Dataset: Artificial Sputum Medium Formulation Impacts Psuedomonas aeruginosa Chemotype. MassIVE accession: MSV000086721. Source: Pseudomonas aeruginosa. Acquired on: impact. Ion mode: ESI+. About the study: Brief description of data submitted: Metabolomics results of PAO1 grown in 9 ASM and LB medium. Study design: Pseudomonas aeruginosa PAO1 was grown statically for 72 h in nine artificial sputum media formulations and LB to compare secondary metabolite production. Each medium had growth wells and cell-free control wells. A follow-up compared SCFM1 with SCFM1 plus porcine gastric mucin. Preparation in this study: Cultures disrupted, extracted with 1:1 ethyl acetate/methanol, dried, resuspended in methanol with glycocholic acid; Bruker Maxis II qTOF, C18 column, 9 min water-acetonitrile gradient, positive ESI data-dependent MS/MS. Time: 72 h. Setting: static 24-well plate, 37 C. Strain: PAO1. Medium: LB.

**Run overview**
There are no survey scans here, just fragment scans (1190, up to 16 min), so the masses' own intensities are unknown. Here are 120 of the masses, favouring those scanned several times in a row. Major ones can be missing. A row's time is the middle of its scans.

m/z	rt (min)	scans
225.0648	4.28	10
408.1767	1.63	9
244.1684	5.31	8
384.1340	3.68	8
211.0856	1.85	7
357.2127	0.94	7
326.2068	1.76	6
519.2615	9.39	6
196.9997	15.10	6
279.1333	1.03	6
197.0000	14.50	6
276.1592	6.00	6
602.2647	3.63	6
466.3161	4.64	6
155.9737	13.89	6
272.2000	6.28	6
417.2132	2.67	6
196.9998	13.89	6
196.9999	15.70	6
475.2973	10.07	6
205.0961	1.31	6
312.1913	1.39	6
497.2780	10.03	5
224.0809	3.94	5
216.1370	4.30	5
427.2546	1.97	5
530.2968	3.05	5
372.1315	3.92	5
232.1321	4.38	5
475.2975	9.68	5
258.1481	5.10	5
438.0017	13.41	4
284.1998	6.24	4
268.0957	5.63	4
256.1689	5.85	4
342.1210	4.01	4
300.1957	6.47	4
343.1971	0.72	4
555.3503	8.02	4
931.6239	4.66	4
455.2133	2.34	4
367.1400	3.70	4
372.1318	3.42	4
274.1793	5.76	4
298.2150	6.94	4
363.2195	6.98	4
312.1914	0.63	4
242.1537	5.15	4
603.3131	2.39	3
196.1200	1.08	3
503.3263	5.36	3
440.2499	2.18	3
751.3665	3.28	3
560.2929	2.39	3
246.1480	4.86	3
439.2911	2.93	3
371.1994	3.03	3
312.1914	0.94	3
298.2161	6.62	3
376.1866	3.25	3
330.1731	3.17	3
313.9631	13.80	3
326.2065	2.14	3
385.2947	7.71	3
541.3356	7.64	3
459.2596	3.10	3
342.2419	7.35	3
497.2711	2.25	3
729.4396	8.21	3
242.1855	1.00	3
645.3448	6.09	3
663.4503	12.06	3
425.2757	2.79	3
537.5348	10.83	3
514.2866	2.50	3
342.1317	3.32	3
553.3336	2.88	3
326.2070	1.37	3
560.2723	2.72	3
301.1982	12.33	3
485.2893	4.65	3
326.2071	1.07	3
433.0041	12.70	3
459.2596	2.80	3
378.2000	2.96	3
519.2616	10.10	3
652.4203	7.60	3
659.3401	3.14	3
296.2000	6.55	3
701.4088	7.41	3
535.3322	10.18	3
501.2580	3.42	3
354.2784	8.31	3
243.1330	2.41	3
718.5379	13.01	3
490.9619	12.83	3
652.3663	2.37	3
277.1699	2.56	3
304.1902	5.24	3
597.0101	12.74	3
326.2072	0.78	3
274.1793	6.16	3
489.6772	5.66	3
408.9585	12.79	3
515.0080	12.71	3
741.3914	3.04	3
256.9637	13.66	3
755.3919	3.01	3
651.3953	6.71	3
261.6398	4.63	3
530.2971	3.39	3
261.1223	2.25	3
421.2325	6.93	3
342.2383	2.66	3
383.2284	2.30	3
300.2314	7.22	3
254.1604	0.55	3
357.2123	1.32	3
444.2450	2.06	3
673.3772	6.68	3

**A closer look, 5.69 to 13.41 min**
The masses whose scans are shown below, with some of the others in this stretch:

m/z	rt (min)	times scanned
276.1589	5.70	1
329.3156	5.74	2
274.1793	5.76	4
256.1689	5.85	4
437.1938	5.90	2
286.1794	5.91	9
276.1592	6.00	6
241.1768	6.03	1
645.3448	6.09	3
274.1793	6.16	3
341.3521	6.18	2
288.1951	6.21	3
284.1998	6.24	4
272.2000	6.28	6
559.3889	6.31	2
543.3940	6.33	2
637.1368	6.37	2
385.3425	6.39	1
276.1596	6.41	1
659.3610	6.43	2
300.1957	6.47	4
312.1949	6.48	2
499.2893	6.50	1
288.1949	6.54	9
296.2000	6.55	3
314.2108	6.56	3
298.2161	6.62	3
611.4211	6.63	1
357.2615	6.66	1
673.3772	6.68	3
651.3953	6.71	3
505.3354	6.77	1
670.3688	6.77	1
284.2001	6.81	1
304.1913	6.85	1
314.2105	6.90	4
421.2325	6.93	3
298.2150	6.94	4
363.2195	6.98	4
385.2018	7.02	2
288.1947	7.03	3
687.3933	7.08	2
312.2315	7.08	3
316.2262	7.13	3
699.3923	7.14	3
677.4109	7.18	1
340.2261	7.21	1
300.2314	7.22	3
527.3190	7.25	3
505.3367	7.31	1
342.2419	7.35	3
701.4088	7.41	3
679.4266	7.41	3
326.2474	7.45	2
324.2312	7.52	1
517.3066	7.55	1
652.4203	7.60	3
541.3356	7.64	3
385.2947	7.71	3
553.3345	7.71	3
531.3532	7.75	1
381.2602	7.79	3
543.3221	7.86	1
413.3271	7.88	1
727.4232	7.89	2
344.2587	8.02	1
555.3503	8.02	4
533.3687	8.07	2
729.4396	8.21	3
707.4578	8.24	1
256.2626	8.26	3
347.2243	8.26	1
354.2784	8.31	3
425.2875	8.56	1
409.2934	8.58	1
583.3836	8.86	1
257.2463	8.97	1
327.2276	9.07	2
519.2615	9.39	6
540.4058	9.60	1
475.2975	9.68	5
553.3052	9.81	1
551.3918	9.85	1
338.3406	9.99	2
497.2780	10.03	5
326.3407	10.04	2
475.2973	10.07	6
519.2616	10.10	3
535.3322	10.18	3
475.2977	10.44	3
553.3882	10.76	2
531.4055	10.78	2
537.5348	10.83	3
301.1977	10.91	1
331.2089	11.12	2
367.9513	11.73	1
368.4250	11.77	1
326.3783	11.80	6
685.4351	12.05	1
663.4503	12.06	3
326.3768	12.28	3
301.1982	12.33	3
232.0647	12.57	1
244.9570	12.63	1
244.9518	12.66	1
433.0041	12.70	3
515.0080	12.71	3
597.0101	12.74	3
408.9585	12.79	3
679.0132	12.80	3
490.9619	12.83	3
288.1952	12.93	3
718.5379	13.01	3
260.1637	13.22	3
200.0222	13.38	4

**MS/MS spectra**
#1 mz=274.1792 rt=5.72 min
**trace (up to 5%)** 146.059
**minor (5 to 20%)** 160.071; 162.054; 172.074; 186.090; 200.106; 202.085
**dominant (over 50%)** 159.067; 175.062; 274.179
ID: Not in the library, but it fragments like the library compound (CCCCCC=CCc1c(C)c(O)c2ccccc2[n+]1[O-]) offset by -12.0000 = -C. Ion C17H24NO2+, neutral C17H23NO2. The formula is firmer than the structure.
Assigned peaks: 146.059 C9H8NO+ (loss of C8H16O); 159.067 C10H9NO+•; 162.054 C9H8NO2+ (loss of C8H16); 172.074 C11H10NO+ (loss of C6H14O); 175.062 C10H9NO2+•; 186.090 C12H12NO+ (loss of C5H12O); 200.106 C13H14NO+ (loss of C4H10O); 202.085 C12H12NO2+ (loss of C5H12); 274.179 C17H24NO2+ (precursor)

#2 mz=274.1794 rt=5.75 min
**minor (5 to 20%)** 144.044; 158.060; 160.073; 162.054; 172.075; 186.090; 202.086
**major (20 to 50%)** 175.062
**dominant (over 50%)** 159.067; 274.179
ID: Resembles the [M+H]+ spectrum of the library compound (CCCCCC=CCc1c(C)c(O)c2ccccc2[n+]1[O-], m/z 286.1802); the precursor differs by -C. Likely C17H23NO2, observed as [M+H]+. The link is tentative.
Assigned peaks: 144.044 C9H6NO+ (loss of C8H18O); 158.060 C10H8NO+ (loss of C7H16O); 159.067 C10H9NO+•; 162.054 C9H8NO2+ (loss of C8H16); 172.075 C11H10NO+ (loss of C6H14O); 175.062 C10H9NO2+•; 186.090 C12H12NO+ (loss of C5H12O); 202.086 C12H12NO2+ (loss of C5H12); 274.179 C17H24NO2+ (precursor)

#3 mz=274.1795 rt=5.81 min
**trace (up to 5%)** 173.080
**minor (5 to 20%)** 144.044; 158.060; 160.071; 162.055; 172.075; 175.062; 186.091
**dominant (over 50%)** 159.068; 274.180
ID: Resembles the [M+H]+ spectrum of 2-Nonylquinolin-4(1h)-One (CCCCCCCCCc1cc(=O)c2ccccc2[nH]1, m/z 272.2009); the precursor differs by +O -CH2. Likely C17H23NO2, observed as [M+H]+. The link is tentative.
Assigned peaks: 158.060 C10H8NO+ (loss of C7H16O); 159.068 C10H9NO+•; 162.055 C9H8NO2+ (loss of C8H16); 172.075 C11H10NO+ (loss of C6H14O); 175.062 C10H9NO2+•; 186.091 C12H12NO+ (loss of C5H12O); 274.180 C17H24NO2+ (precursor)

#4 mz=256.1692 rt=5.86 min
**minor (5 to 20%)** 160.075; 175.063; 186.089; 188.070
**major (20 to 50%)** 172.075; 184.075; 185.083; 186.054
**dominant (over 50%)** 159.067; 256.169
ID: The ion is best explained as C17H22NO+.
Assigned peaks: 159.067 C10H9NO+•; 160.075 C10H10NO+ (loss of C7H12); 172.075 C11H10NO+ (loss of C6H12); 184.075 C12H10NO+ (loss of C5H12); 185.083 C12H11NO+•; 256.169 C17H22NO+ (precursor)

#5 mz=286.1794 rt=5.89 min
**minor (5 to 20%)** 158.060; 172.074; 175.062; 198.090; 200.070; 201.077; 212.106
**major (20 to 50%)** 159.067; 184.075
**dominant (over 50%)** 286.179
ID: Level 2: C18H23NO2 | [M+H]+ | CCCCCC=CCc1c(C)c(O)c2ccccc2[n+]1[O-].
Assigned peaks: 158.060 C10H8NO+ (loss of C8H16O); 159.067 C10H9NO+•; 175.062 C10H9NO2+•; 184.075 C12H10NO+ (loss of C6H14O); 198.090 C13H12NO+ (loss of C5H12O); 212.106 C14H14NO+ (loss of C4H10O); 286.179 C18H24NO2+ (precursor)

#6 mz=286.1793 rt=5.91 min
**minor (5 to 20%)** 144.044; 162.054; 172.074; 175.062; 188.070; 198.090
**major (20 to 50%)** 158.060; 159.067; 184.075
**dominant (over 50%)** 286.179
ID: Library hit: CCCCCC=CCc1c(C)c(O)c2ccccc2[n+]1[O-]; C18H23NO2; [M+H]+.
Assigned peaks: 144.044 C9H6NO+ (loss of C9H18O); 158.060 C10H8NO+ (loss of C8H16O); 159.067 C10H9NO+•; 162.054 C9H8NO2+ (loss of C9H16); 172.074 C11H10NO+ (loss of C7H14O); 175.062 C10H9NO2+•; 184.075 C12H10NO+ (loss of C6H14O); 188.070 C11H10NO2+ from *Cc1c(C)c(O)c2ccccc2[n+]1[O-]; 198.090 C13H12NO+ (loss of C5H12O); 286.179 C18H24NO2+ (precursor)

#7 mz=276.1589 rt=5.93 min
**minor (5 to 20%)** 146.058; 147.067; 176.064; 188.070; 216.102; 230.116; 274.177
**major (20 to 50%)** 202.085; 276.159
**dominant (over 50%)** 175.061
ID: C16H22NO3+; most likely C16H21NO3 as [M+H]+. No structure assigned. Likely class: Quinolines and derivatives.
Possible structures for C16H21NO3 [M+H]+ (probability): CCCCCCCc1c(O)c(O)c2ccccc2[n+]1[O-] (in silico) 0.10; 3-hydroxy-2-(7-hydroxyheptyl)-1H-quinolin-4-one, OCCCCCCCc1nc2ccccc2c(O)c1O (in silico) 0.03; not listed 0.87
Assigned peaks: 175.061 C10H9NO2+•; 188.070 C11H10NO2+ (loss of C5H12O); 202.085 C12H12NO2+ (loss of C4H10O); 216.102 C13H14NO2+ (loss of C3H8O); 230.116 C14H16NO2+ (loss of C2H6O); 276.159 C16H22NO3+ (precursor)

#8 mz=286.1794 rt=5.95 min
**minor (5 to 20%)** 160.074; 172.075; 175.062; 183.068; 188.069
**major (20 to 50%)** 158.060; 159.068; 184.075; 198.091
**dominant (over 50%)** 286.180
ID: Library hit: CCCCCC=CCc1c(C)c(O)c2ccccc2[n+]1[O-]; C18H23NO2; [M+H]+.
Assigned peaks: 158.060 C10H8NO+ (loss of C8H16O); 159.068 C10H9NO+•; 160.074 C10H10NO+ (loss of C8H14O); 172.075 C11H10NO+ (loss of C7H14O); 175.062 C10H9NO2+•; 183.068 C12H9NO+•; 188.069 C11H10NO2+ from *Cc1c(C)c(O)c2ccccc2[n+]1[O-]; 198.091 C13H12NO+ (loss of C5H12O); 286.180 C18H24NO2+ (precursor)

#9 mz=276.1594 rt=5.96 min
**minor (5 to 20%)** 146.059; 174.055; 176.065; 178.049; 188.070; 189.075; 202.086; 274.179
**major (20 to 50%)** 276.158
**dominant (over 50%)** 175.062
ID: C16H22NO3+; most likely C16H21NO3 as [M+H]+. No structure assigned. Likely class: Quinolines and derivatives.
Possible structures for C16H21NO3 [M+H]+ (probability): CCCCCCCc1c(O)c(O)c2ccccc2[n+]1[O-] (in silico) 0.10; 3-hydroxy-2-(7-hydroxyheptyl)-1H-quinolin-4-one, OCCCCCCCc1nc2ccccc2c(O)c1O (in silico) 0.03; not listed 0.87
Assigned peaks: 146.059 C9H8NO+ (loss of C7H14O2); 174.055 C10H8NO2+ (loss of C6H14O); 175.062 C10H9NO2+•; 178.049 C9H8NO3+ (loss of C7H14); 188.070 C11H10NO2+ (loss of C5H12O); 202.086 C12H12NO2+ (loss of C4H10O); 276.158 C16H22NO3+ (precursor)

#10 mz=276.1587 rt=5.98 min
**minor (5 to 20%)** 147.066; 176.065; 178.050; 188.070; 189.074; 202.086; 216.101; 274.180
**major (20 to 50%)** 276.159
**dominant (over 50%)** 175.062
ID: C16H22NO3+; most likely C16H21NO3 as [M+H]+. No structure assigned. Likely class: Quinolines and derivatives.
Possible structures for C16H21NO3 [M+H]+ (probability): CCCCCCCc1c(O)c(O)c2ccccc2[n+]1[O-] (in silico) 0.10; 3-hydroxy-2-(7-hydroxyheptyl)-1H-quinolin-4-one, OCCCCCCCc1nc2ccccc2c(O)c1O (in silico) 0.03; not listed 0.87
Assigned peaks: 175.062 C10H9NO2+•; 178.050 C9H8NO3+ (loss of C7H14); 188.070 C11H10NO2+ (loss of C5H12O); 202.086 C12H12NO2+ (loss of C4H10O); 216.101 C13H14NO2+ (loss of C3H8O); 276.159 C16H22NO3+ (precursor)

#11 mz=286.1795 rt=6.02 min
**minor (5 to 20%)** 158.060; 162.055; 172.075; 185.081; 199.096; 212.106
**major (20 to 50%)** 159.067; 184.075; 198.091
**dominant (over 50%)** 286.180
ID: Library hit: CCCCCC=CCc1c(C)c(O)c2ccccc2[n+]1[O-]; C18H23NO2; [M+H]+.
Assigned peaks: 158.060 C10H8NO+ (loss of C8H16O); 159.067 C10H9NO+•; 162.055 C9H8NO2+ (loss of C9H16); 172.075 C11H10NO+ (loss of C7H14O); 184.075 C12H10NO+ (loss of C6H14O); 198.091 C13H12NO+ (loss of C5H12O); 212.106 C14H14NO+ (loss of C4H10O); 286.180 C18H24NO2+ (precursor)

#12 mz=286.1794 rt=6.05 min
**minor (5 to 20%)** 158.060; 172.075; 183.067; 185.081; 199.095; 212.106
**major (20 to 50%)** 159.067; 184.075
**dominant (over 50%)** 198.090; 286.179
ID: [M+H]+ of C18H23NO2; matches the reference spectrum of [O-][n+]1c(CC=CCCCCC)c(C)c(O)c2ccccc21.
Assigned peaks: 158.060 C10H8NO+ (loss of C8H16O); 159.067 C10H9NO+•; 172.075 C11H10NO+ (loss of C7H14O); 183.067 C12H9NO+•; 184.075 C12H10NO+ (loss of C6H14O); 198.090 C13H12NO+ (loss of C5H12O); 212.106 C14H14NO+ (loss of C4H10O); 286.179 C18H24NO2+ (precursor)

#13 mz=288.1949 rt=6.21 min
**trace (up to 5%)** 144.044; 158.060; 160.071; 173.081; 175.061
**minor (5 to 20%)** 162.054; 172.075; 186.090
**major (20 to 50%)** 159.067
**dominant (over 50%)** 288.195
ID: The ion is C18H26NO2+. Likely class: Quinolines and derivatives.
Assigned peaks: 144.044 C9H6NO+ (loss of C9H20O); 158.060 C10H8NO+ (loss of C8H18O); 159.067 C10H9NO+•; 162.054 C9H8NO2+ (loss of C9H18); 172.075 C11H10NO+ (loss of C7H16O); 186.090 C12H12NO+ (loss of C6H14O); 288.195 C18H26NO2+ (precursor)

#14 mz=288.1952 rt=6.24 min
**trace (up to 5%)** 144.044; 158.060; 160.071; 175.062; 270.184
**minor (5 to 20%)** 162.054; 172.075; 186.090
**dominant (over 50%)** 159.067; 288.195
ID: The ion is C18H26NO2+. Likely class: Quinolines and derivatives.
Assigned peaks: 144.044 C9H6NO+ (loss of C9H20O); 158.060 C10H8NO+ (loss of C8H18O); 159.067 C10H9NO+•; 162.054 C9H8NO2+ (loss of C9H18); 172.075 C11H10NO+ (loss of C7H16O); 186.090 C12H12NO+ (loss of C6H14O); 270.184 C18H24NO+ (loss of H2O); 288.195 C18H26NO2+ (precursor)

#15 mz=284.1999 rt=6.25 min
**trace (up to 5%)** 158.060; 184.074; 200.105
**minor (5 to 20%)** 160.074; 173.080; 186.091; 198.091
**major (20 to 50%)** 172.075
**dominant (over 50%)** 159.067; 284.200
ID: C19H26NO+; most likely C19H25NO as [M+H]+. No structure assigned. Likely class: Quinolines and derivatives.
Possible structures for C19H25NO [M+H]+ (probability): CCCCCCCC=CCc1cc(=O)c2ccccc2[nH]1 (in silico) 0.10; not listed 0.90
Assigned peaks: 158.060 C10H8NO+ (loss of C9H18); 159.067 C10H9NO+•; 160.074 C10H10NO+ (loss of C9H16); 172.075 C11H10NO+ (loss of C8H16); 186.091 C12H12NO+ (loss of C7H14); 198.091 C13H12NO+ (loss of C6H14); 284.200 C19H26NO+ (precursor)

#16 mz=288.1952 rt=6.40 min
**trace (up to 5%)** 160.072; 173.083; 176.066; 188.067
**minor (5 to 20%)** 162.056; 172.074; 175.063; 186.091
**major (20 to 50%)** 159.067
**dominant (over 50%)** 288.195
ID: The ion is C18H26NO2+. Likely class: Quinolines and derivatives.
Assigned peaks: 159.067 C10H9NO+•; 162.056 C9H8NO2+ (loss of C9H18); 172.074 C11H10NO+ (loss of C7H16O); 175.063 C10H9NO2+•; 186.091 C12H12NO+ (loss of C6H14O); 288.195 C18H26NO2+ (precursor)

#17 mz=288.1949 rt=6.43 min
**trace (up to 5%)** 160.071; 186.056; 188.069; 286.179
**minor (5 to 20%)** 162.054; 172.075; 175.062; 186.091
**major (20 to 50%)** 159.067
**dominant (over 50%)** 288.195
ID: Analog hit: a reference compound | CCCCCCCCCc1c(C)c(O)c2ccccc2[n+]1[O-] | [M+H]+ | delta -14.0157 | -CH2. So [M+H]+ of C18H25NO2. The scaffold is a hypothesis.
Assigned peaks: 159.067 C10H9NO+•; 162.054 C9H8NO2+ (loss of C9H18); 172.075 C11H10NO+ (loss of C7H16O); 175.062 C10H9NO2+•; 186.091 C12H12NO+ (loss of C6H14O); 188.069 C11H10NO2+ (loss of C7H16); 288.195 C18H26NO2+ (precursor)

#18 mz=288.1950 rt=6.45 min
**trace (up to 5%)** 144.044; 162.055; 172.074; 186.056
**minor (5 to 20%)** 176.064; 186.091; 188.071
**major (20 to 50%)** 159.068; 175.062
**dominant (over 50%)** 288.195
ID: The ion is C18H26NO2+. Likely class: Quinolines and derivatives.
Assigned peaks: 144.044 C9H6NO+ (loss of C9H20O); 159.068 C10H9NO+•; 162.055 C9H8NO2+ (loss of C9H18); 175.062 C10H9NO2+•; 186.091 C12H12NO+ (loss of C6H14O); 188.071 C11H10NO2+ (loss of C7H16); 288.195 C18H26NO2+ (precursor)

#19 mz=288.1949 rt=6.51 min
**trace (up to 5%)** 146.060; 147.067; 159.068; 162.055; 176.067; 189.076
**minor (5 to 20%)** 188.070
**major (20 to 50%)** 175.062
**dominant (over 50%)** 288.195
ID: The ion is C18H26NO2+. Likely class: Quinolines and derivatives.
Assigned peaks: 146.060 C9H8NO+ (loss of C9H18O); 175.062 C10H9NO2+•; 188.070 C11H10NO2+ (loss of C7H16); 288.195 C18H26NO2+ (precursor)

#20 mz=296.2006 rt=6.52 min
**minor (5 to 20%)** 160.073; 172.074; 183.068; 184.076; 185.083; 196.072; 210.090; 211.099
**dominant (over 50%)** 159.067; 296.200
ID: The ion is C20H26NO+. Likely class: Quinolines and derivatives.
Assigned peaks: 159.067 C10H9NO+•; 172.074 C11H10NO+ (loss of C9H16); 183.068 C12H9NO+•; 184.076 C12H10NO+ (loss of C8H16); 210.090 C14H12NO+ (loss of C6H14); 211.099 C14H13NO+•; 296.200 C20H26NO+ (precursor)

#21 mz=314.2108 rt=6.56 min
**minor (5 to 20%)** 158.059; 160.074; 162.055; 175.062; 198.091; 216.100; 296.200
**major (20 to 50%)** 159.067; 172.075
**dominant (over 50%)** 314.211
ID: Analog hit: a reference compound | CCCCCC=CCc1c(C)c(O)c2ccccc2[n+]1[O-] | [M+H]+ | delta +28.0313 | +C2H4. Formula C20H27NO2, [M+H]+. The scaffold is a hypothesis.
Assigned peaks: 158.059 C10H8NO+ (loss of C10H20O); 159.067 C10H9NO+•; 162.055 C9H8NO2+ (loss of C11H20); 172.075 C11H10NO+ (loss of C9H18O); 175.062 C10H9NO2+•; 198.091 C13H12NO+ (loss of C7H16O); 216.100 C13H14NO2+ (loss of C7H14); 296.200 C20H26NO+ (loss of H2O); 314.211 C20H28NO2+ (precursor)

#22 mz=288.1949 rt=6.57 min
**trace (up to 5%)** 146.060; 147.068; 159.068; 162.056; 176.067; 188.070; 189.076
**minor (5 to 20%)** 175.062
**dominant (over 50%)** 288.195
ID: The ion is C18H26NO2+. Likely class: Quinolines and derivatives.
Assigned peaks: 175.062 C10H9NO2+•; 188.070 C11H10NO2+ (loss of C7H16); 288.195 C18H26NO2+ (precursor)

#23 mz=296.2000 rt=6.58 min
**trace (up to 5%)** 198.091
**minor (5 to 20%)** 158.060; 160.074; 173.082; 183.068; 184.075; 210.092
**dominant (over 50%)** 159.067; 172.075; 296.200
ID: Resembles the [M+H]+ spectrum of 2-(hept-2-en-1-yl)quinolin-4(1H)-one (CCCCC=CCc1cc(=O)c2ccccc2[nH]1, m/z 242.1539); the precursor differs by +C4H6. Likely C20H25NO, observed as [M+H]+. The formula is firmer than the structure.
Assigned peaks: 158.060 C10H8NO+ (loss of C10H18); 159.067 C10H9NO+•; 172.075 C11H10NO+ (loss of C9H16); 173.082 C11H11NO+•; 198.091 C13H12NO+ (loss of C7H14); 296.200 C20H26NO+ (precursor)

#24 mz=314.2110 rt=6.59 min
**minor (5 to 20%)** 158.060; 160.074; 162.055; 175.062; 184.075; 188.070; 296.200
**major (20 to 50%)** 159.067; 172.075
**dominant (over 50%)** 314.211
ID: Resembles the [M+H]+ spectrum of a known compound (CCCCCC=CCc1c(C)c(O)c2ccccc2[n+]1[O-], m/z 286.1802); the precursor differs by +C2H4. Formula C20H27NO2, [M+H]+. Treat the relationship as a lead only.
Assigned peaks: 158.060 C10H8NO+ (loss of C10H20O); 159.067 C10H9NO+•; 162.055 C9H8NO2+ (loss of C11H20); 172.075 C11H10NO+ (loss of C9H18O); 175.062 C10H9NO2+•; 184.075 C12H10NO+ (loss of C8H18O); 188.070 C11H10NO2+ (loss of C9H18); 296.200 C20H26NO+ (loss of H2O); 314.211 C20H28NO2+ (precursor)

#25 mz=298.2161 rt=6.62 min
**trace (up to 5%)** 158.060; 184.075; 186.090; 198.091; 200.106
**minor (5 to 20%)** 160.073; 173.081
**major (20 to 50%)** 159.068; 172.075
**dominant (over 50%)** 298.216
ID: [M+H]+ of C20H27NO; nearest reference CCCCCCCCC=CCc1cc(=O)c2ccccc2[nH]1, or a close isomer. Branching and double-bond position are not determined by this spectrum.
Assigned peaks: 158.060 C10H8NO+ (loss of C10H20); 159.068 C10H9NO+•; 172.075 C11H10NO+ (loss of C9H18); 184.075 C12H10NO+ (loss of C8H18); 186.090 C12H12NO+ (loss of C8H16); 198.091 C13H12NO+ (loss of C7H16); 200.106 C13H14NO+ (loss of C7H14); 298.216 C20H28NO+ (precursor)

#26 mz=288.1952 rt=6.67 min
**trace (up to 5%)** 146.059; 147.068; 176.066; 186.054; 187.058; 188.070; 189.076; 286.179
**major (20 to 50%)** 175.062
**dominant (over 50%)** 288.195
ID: The ion is C18H26NO2+. Likely class: Quinolines and derivatives.
Assigned peaks: 146.059 C9H8NO+ (loss of C9H18O); 175.062 C10H9NO2+•; 188.070 C11H10NO2+ (loss of C7H16); 288.195 C18H26NO2+ (precursor)

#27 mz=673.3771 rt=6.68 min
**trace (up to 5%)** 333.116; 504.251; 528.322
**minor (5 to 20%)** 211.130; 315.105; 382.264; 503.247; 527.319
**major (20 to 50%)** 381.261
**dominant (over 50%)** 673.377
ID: Tentatively Rha-Rha-C10-C10, CCCCCCCC(CC(=O)O)OC(=O)CC(CCCCCCC)OC1OC(C)C(O)C(O)C1OC1OC(C)C(O)C(O)C1O or a related isomer (C32H58O13, [M+Na]+). Likely class: Fatty Acyls.
Assigned peaks: 211.130 C10H20NaO3+; 673.377 C32H58NaO13+ (precursor)

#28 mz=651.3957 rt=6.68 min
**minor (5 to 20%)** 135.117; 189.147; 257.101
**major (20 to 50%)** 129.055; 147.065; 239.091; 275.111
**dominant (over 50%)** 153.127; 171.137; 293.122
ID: Appears at about the same time as scan 27, and together they fit one molecule, C32H58O13, as [M+Na]+ there and [M+H]+ here. That would make the ion C32H59O13+.
Possible structures for C32H58O13 [M+H]+ (probability): Rha-Rha-C10-C10, CCCCCCCC(CC(=O)O)OC(=O)CC(CCCCCCC)OC1OC(C)C(O)C(O)C1OC1OC(C)C(O)C(O)C1O 0.49; CCCCCCCC(CC(=O)O)OC(=O)CC(CCCCCCC)OC1OC(C)C(O)C(OC2OC(C)C(O)C(O)C2O)C1O 0.08; not listed 0.43
Assigned peaks: 129.055 C6H9O3+; 135.117 C10H15+; 147.065 C6H11O4+; 153.127 C10H17O+; 171.137 C10H19O2+; 189.147 C10H21O3+; 239.091 C12H15O5+; 257.101 C12H17O6+; 275.111 C12H19O7+; 293.122 C12H21O8+

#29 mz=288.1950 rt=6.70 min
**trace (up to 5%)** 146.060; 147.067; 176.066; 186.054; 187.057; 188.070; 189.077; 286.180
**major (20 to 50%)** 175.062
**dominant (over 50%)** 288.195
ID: The ion is C18H26NO2+. Likely class: Quinolines and derivatives.
Assigned peaks: 146.060 C9H8NO+ (loss of C9H18O); 175.062 C10H9NO2+•; 188.070 C11H10NO2+ (loss of C7H16); 288.195 C18H26NO2+ (precursor)

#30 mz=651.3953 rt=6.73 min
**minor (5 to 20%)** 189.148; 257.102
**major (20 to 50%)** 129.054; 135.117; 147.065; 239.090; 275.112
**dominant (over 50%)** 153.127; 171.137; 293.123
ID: Elutes with scan 27, and together they fit one molecule, C32H58O13, as [M+Na]+ there and [M+H]+ here. So this ion is probably C32H59O13+.
Possible structures for C32H58O13 [M+H]+ (probability): Rha-Rha-C10-C10, CCCCCCCC(CC(=O)O)OC(=O)CC(CCCCCCC)OC1OC(C)C(O)C(O)C1OC1OC(C)C(O)C(O)C1O 0.49; CCCCCCCC(CC(=O)O)OC(=O)CC(CCCCCCC)OC1OC(C)C(O)C(OC2OC(C)C(O)C(O)C2O)C1O 0.08; not listed 0.43
Assigned peaks: 129.054 C6H9O3+; 135.117 C10H15+; 147.065 C6H11O4+; 153.127 C10H17O+; 171.137 C10H19O2+; 189.148 C10H21O3+; 239.090 C12H15O5+; 257.102 C12H17O6+; 275.112 C12H19O7+; 293.123 C12H21O8+

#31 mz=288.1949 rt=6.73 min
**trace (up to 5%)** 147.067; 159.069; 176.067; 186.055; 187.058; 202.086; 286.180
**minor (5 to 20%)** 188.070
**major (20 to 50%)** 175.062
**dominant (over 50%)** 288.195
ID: The ion is C18H26NO2+. Likely class: Quinolines and derivatives.
Assigned peaks: 147.067 C9H9NO+•; 175.062 C10H9NO2+•; 188.070 C11H10NO2+ (loss of C7H16); 202.086 C12H12NO2+ (loss of C6H14); 288.195 C18H26NO2+ (precursor)

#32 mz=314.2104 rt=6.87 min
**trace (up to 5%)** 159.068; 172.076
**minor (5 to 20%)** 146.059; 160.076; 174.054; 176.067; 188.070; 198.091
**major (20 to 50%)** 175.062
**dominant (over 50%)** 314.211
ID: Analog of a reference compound (CCCCCC=CCc1c(C)c(O)c2ccccc2[n+]1[O-]); mass difference +28.0313, +C2H4. That gives C20H27NO2 ([M+H]+). The formula is firmer than the structure.
Assigned peaks: 146.059 C9H8NO+ (loss of C11H20O); 159.068 C10H9NO+•; 160.076 C10H10NO+ (loss of C10H18O); 172.076 C11H10NO+ (loss of C9H18O); 174.054 C10H8NO2+ (loss of C10H20); 175.062 C10H9NO2+•; 188.070 C11H10NO2+ (loss of C9H18); 198.091 C13H12NO+ (loss of C7H16O); 314.211 C20H28NO2+ (precursor)

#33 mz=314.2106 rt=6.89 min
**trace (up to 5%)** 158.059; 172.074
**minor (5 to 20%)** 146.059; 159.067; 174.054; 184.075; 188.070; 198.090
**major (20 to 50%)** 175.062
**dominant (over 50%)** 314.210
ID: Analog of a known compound (CCCCCC=CCc1c(C)c(O)c2ccccc2[n+]1[O-]); mass difference +28.0313, +C2H4. So [M+H]+ of C20H27NO2. Treat the relationship as a lead only.
Assigned peaks: 146.059 C9H8NO+ (loss of C11H20O); 158.059 C10H8NO+ (loss of C10H20O); 159.067 C10H9NO+•; 174.054 C10H8NO2+ (loss of C10H20); 175.062 C10H9NO2+•; 184.075 C12H10NO+ (loss of C8H18O); 188.070 C11H10NO2+ (loss of C9H18); 198.090 C13H12NO+ (loss of C7H16O); 314.210 C20H28NO2+ (precursor)

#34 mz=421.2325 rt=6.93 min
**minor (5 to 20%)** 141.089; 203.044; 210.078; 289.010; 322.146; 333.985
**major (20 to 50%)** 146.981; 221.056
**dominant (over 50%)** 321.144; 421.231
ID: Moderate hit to Tri(butoxyethyl)phosphate, CCCCOCCOP(=O)(OCCOCCCC)OCCOCCCC; C18H39O7P as [M+Na]+. The formula is firmer than the structure. Compound class: Organic acids and derivatives / Organic phosphoric acids and derivatives.
Assigned peaks: 141.089 C6H14NaO2+; 146.981 C2H5NaO4P+; 203.044 C6H13NaO4P+; 321.144 C12H27NaO6P+ (loss of C6H12O); 421.231 C18H39NaO7P+ (precursor)

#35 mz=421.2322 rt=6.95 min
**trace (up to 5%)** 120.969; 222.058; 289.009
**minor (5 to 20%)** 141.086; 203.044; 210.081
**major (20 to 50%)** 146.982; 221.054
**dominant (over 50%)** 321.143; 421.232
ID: C18H39NaO7P+; most likely C18H39O7P as [M+Na]+. No structure assigned. Likely class: Organic phosphoric acids and derivatives.
Possible structures for C18H39O7P [M+Na]+ (probability): Tri(butoxyethyl)phosphate, CCCCOCCOP(=O)(OCCOCCCC)OCCOCCCC 0.17; not listed 0.83
Assigned peaks: 120.969 C2H2O4P+; 146.982 C2H5NaO4P+; 203.044 C6H13NaO4P+; 221.054 C6H15NaO5P+; 321.143 C12H27NaO6P+ (loss of C6H12O); 421.232 C18H39NaO7P+ (precursor)

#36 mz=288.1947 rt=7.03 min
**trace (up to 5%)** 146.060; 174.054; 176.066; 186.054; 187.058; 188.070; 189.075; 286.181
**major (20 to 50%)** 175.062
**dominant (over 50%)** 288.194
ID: The ion is C18H26NO2+. Likely class: Quinolines and derivatives.
Assigned peaks: 146.060 C9H8NO+ (loss of C9H18O); 174.054 C10H8NO2+ (loss of C8H18); 175.062 C10H9NO2+•; 188.070 C11H10NO2+ (loss of C7H16); 288.194 C18H26NO2+ (precursor)

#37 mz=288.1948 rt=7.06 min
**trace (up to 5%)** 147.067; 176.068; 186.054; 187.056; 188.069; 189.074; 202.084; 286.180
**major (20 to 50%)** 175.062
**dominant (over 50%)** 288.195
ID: The ion is C18H26NO2+. Likely class: Quinolines and derivatives.
Assigned peaks: 147.067 C9H9NO+•; 175.062 C10H9NO2+•; 188.069 C11H10NO2+ (loss of C7H16); 202.084 C12H12NO2+ (loss of C6H14); 288.195 C18H26NO2+ (precursor)

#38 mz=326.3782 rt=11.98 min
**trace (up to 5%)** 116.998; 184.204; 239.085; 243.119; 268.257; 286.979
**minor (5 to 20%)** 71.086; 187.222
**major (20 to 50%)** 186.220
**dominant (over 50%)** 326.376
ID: The ion is C22H48N+. A better scan would help confirm this.

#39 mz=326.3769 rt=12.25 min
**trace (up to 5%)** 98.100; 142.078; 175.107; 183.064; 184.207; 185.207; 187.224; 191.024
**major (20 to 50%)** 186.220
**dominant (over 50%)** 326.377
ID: Tentatively Didecyl-dimethylammonium, CCCCCCCCCC[N+](C)(C)CCCCCCCCCC or a related isomer (C22H48N, [M]+). Likely class: Organonitrogen compounds.
Assigned peaks: 186.220 C12H28N+ (loss of C10H20); 326.377 C22H48N+ (precursor)

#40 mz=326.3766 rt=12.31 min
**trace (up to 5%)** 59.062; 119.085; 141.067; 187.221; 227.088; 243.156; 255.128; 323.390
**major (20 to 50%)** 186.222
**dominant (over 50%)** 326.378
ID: Tentatively Didecyl-dimethylammonium, CCCCCCCCCC[N+](C)(C)CCCCCCCCCC or a related isomer (C22H48N, [M]+). Likely class: Organonitrogen compounds.
Possible structures for C22H48N [M]+ (probability): Didecyl-dimethylammonium, CCCCCCCCCC[N+](C)(C)CCCCCCCCCC 0.33; not listed 0.67
Assigned peaks: 186.222 C12H28N+ (loss of C10H20); 326.378 C22H48N+ (precursor)

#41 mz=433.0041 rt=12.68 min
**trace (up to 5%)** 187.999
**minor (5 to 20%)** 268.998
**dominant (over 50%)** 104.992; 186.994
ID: Likely salt cluster ion: C10H15O10Na6+.

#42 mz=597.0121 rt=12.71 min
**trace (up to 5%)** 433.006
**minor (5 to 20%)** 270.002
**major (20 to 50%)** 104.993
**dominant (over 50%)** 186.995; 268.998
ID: Likely salt cluster ion: C14H21O14Na8+.

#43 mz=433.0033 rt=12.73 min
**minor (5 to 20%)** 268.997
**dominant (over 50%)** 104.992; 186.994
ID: Likely salt cluster ion: C10H15O10Na6+.

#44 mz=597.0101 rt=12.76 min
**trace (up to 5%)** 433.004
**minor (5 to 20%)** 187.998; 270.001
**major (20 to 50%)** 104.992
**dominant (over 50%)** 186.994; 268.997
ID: Likely salt cluster ion: C14H21O14Na8+.

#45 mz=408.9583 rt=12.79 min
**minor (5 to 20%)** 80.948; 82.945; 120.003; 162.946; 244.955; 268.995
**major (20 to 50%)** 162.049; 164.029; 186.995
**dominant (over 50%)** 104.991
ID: Likely salt cluster ion: C8H12O8ClNa6+.

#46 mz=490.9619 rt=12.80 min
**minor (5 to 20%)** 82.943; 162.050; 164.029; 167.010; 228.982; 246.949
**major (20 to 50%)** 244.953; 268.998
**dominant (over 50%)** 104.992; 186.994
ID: Likely salt cluster ion: C10H15O10ClNa7+.

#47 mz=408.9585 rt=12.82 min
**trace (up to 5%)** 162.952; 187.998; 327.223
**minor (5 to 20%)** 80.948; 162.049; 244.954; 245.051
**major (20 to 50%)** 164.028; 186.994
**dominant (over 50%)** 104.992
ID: Likely salt cluster ion: C8H12O8ClNa6+.

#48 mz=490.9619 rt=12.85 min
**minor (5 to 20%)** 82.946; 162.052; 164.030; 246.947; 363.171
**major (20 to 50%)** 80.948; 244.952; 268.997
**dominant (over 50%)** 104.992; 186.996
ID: Likely salt cluster ion: C10H15O10ClNa7+. A better scan would help confirm this.

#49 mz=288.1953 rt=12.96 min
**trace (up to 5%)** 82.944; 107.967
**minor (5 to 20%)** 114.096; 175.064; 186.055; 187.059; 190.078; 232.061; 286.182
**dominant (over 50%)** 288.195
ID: Ion formula probably C18H26NO2+.

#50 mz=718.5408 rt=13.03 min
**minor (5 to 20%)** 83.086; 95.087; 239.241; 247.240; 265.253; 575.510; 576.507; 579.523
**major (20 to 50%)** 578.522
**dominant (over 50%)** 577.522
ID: The ion is C39H77NO8P+.

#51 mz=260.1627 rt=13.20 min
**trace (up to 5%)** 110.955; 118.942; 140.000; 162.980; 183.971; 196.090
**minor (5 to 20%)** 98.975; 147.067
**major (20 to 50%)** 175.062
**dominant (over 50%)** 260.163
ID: Tentatively 2-heptyl-3-hydroxy-4(1H)-Quinolone, CCCCCCCc1nc2ccccc2c(O)c1O or a related isomer (C16H21NO2, [M+H]+). A better scan would help confirm this.
Possible structures for C16H21NO2 [M+H]+ (probability): 2-heptyl-3-hydroxy-4(1H)-Quinolone, CCCCCCCc1nc2ccccc2c(O)c1O 0.40; not listed 0.60
Assigned peaks: 147.067 C9H9NO+•; 175.062 C10H9NO2+•; 260.163 C16H22NO2+ (precursor)

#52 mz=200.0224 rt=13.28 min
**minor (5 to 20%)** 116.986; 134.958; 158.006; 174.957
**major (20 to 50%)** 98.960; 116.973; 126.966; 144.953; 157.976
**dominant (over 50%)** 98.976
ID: Likely inorganic or metal-containing ion. A better scan would help confirm this.

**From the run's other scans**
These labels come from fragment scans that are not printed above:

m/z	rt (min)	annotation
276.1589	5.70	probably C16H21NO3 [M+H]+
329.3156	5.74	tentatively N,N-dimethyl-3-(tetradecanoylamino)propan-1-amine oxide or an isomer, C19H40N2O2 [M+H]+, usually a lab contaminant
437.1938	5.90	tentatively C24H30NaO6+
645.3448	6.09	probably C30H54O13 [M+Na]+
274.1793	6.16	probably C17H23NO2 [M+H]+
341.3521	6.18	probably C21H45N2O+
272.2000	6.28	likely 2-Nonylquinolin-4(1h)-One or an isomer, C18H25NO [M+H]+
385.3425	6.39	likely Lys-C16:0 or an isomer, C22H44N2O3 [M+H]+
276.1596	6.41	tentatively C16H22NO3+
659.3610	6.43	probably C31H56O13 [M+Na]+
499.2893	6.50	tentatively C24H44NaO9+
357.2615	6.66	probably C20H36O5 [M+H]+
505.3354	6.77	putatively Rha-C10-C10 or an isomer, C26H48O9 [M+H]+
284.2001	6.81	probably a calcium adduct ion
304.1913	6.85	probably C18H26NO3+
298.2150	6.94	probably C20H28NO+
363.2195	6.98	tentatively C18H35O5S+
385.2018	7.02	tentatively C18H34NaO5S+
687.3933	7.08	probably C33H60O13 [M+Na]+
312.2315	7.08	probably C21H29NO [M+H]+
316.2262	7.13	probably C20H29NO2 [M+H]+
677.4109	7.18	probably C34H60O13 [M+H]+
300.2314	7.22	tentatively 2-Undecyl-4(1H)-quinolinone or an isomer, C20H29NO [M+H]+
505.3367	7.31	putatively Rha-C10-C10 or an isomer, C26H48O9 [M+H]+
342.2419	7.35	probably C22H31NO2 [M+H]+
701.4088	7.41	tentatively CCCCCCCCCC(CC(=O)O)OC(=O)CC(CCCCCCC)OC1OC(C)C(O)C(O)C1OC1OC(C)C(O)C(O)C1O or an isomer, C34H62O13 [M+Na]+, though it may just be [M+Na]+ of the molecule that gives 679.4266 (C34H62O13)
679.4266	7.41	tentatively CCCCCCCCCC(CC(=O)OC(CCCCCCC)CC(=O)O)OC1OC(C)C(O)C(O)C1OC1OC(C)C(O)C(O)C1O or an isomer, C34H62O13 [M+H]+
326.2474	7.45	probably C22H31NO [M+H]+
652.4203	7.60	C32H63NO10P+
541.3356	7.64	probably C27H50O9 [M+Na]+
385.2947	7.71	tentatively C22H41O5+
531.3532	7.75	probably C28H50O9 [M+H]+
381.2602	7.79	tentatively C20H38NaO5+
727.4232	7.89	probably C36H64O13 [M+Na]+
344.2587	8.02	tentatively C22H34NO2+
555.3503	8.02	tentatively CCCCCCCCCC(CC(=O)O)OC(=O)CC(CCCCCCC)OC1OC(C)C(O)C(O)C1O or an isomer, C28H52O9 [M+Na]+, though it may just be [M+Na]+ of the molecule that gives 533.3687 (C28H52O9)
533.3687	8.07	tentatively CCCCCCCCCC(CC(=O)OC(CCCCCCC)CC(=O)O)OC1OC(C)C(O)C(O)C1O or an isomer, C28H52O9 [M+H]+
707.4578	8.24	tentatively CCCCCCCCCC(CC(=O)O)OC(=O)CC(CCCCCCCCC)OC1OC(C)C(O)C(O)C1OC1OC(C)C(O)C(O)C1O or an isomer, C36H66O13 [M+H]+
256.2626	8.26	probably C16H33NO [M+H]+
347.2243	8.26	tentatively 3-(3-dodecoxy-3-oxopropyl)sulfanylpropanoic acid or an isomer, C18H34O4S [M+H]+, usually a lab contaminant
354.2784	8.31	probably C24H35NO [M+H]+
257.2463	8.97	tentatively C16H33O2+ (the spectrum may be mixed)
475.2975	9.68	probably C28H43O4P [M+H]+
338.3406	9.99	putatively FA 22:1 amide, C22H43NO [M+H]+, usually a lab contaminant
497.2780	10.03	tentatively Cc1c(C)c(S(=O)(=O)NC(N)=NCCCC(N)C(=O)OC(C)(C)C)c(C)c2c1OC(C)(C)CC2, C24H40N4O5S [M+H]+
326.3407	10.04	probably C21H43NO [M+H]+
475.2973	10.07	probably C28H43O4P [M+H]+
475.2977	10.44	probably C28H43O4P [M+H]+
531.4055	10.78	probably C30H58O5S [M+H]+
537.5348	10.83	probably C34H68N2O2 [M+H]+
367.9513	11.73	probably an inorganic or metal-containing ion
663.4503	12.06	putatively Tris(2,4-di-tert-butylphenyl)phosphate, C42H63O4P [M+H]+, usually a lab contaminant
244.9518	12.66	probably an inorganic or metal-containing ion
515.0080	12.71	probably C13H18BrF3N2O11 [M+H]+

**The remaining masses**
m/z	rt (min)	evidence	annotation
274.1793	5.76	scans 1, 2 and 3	probably C17H23NO2 [M+H]+
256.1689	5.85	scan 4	C17H22NO+
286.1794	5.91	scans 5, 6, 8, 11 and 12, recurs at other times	putatively CCCCCC=CCc1c(C)c(O)c2ccccc2[n+]1[O-], C18H23NO2 [M+H]+ (perhaps background, or a peak's tail)
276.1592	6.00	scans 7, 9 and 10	probably C16H21NO3 [M+H]+
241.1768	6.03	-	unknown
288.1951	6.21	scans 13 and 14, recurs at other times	C18H26NO2+ (perhaps background, or a peak's tail)
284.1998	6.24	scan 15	probably C19H25NO [M+H]+
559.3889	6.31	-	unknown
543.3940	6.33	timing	probably [2M+H]+ of the molecule that gives 272.2000 (likely 2-Nonylquinolin-4(1h)-One or an isomer)
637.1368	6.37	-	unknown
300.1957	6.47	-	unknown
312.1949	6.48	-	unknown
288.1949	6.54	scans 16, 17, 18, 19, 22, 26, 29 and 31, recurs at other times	probably C18H25NO2 [M+H]+ (perhaps background, or a peak's tail)
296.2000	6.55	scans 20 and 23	probably C20H25NO [M+H]+
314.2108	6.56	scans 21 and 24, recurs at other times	probably C20H27NO2 [M+H]+ (perhaps background, or a peak's tail)
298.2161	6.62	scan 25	tentatively CCCCCCCCC=CCc1cc(=O)c2ccccc2[nH]1 or an isomer, C20H27NO [M+H]+
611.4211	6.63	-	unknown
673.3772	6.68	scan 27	tentatively Rha-Rha-C10-C10 or an isomer, C32H58O13 [M+Na]+
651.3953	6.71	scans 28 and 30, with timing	probably [M+H]+ of the molecule that gives 673.3772 (tentatively Rha-Rha-C10-C10 or an isomer)
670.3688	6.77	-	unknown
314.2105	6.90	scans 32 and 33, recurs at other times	probably C20H27NO2 [M+H]+ (perhaps background, or a peak's tail)
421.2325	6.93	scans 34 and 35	tentatively Tri(butoxyethyl)phosphate or an isomer, C18H39O7P [M+Na]+, usually a lab contaminant
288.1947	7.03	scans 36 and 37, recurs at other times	C18H26NO2+ (perhaps background, or a peak's tail)
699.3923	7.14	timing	probably [M+Na]+ of the molecule that gives 677.4109 (C34H60O13)
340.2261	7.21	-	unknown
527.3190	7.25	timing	probably [M+Na]+ of the molecule that gives 505.3367 (putatively Rha-C10-C10 or an isomer)
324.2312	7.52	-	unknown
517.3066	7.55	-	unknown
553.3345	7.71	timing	probably [M+Na]+ of the molecule that gives 531.3532 (C28H50O9)
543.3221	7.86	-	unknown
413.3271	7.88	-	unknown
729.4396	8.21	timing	probably [M+Na]+ of the molecule that gives 707.4578 (C36H66O13)
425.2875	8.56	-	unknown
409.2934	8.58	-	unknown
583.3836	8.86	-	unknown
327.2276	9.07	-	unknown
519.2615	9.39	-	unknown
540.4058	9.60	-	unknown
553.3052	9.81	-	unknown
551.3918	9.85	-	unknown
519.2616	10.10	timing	probably [M+Na]+ of the molecule that gives 497.2780 (C24H40N4O5S)
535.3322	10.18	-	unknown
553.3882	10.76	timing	probably [M+Na]+ of the molecule that gives 531.4055 (C30H58O5S)
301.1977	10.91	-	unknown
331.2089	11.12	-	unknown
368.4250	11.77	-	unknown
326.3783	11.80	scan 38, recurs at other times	probably C22H48N+ (perhaps background, or a peak's tail)
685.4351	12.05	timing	probably [M+Na]+ of the molecule that gives 663.4503 (putatively Tris(2,4-di-tert-butylphenyl)phosphate), usually a lab contaminant
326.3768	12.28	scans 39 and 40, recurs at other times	tentatively Didecyl-dimethylammonium or an isomer, C22H48N [M]+, usually a lab contaminant (perhaps background, or a peak's tail)
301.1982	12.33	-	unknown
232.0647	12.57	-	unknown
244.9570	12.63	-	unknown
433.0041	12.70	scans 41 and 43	probably a salt cluster ion
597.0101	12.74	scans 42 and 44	probably a salt cluster ion
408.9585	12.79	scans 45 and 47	probably a salt cluster ion
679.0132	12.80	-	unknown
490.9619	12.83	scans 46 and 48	probably a salt cluster ion
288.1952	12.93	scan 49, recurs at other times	tentatively C18H26NO2+ (perhaps background, or a peak's tail)
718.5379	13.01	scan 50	probably C39H77NO8P+
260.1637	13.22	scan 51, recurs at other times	tentatively 2-heptyl-3-hydroxy-4(1H)-Quinolone or an isomer, C16H21NO2 [M+H]+ (perhaps background, or a peak's tail)
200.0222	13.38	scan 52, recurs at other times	probably an inorganic or metal-containing ion (perhaps background, or a peak's tail)

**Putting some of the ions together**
- At 6.28 min, 2 masses probably come from one molecule, likely 2-Nonylquinolin-4(1h)-One or an isomer (C18H25NO): 272.2000 [M+H]+ and 543.3940 [2M+H]+.
- At 6.68 min, 2 masses probably come from one molecule, tentatively Rha-Rha-C10-C10 or an isomer (C32H58O13): 673.3772 [M+Na]+ and 651.3953 [M+H]+.
- At 7.18 min, 2 masses probably come from one molecule, C34H60O13: 677.4109 [M+H]+ and 699.3923 [M+Na]+.
- At 7.31 min, 2 masses probably come from one molecule, putatively Rha-C10-C10 or an isomer (C26H48O9): 505.3367 [M+H]+ and 527.3190 [M+Na]+.
- At 7.75 min, 2 masses probably come from one molecule, C28H50O9: 531.3532 [M+H]+ and 553.3345 [M+Na]+.
- At 8.24 min, 2 masses probably come from one molecule, tentatively CCCCCCCCCC(CC(=O)O)OC(=O)CC(CCCCCCCCC)OC1OC(C)C(O)C(O)C1OC1OC(C)C(O)C(O)C1O or an isomer (C36H66O13): 707.4578 [M+H]+ and 729.4396 [M+Na]+.
- At 10.03 min, 2 masses probably come from one molecule, tentatively Cc1c(C)c(S(=O)(=O)NC(N)=NCCCC(N)C(=O)OC(C)(C)C)c(C)c2c1OC(C)(C)CC2 (C24H40N4O5S): 497.2780 [M+H]+ and 519.2616 [M+Na]+.
- At 10.78 min, 2 masses probably come from one molecule, C30H58O5S: 531.4055 [M+H]+ and 553.3882 [M+Na]+.
- At 12.06 min, 2 masses probably come from one molecule, putatively Tris(2,4-di-tert-butylphenyl)phosphate (C42H63O4P), usually a lab contaminant: 663.4503 [M+H]+ and 685.4351 [M+Na]+.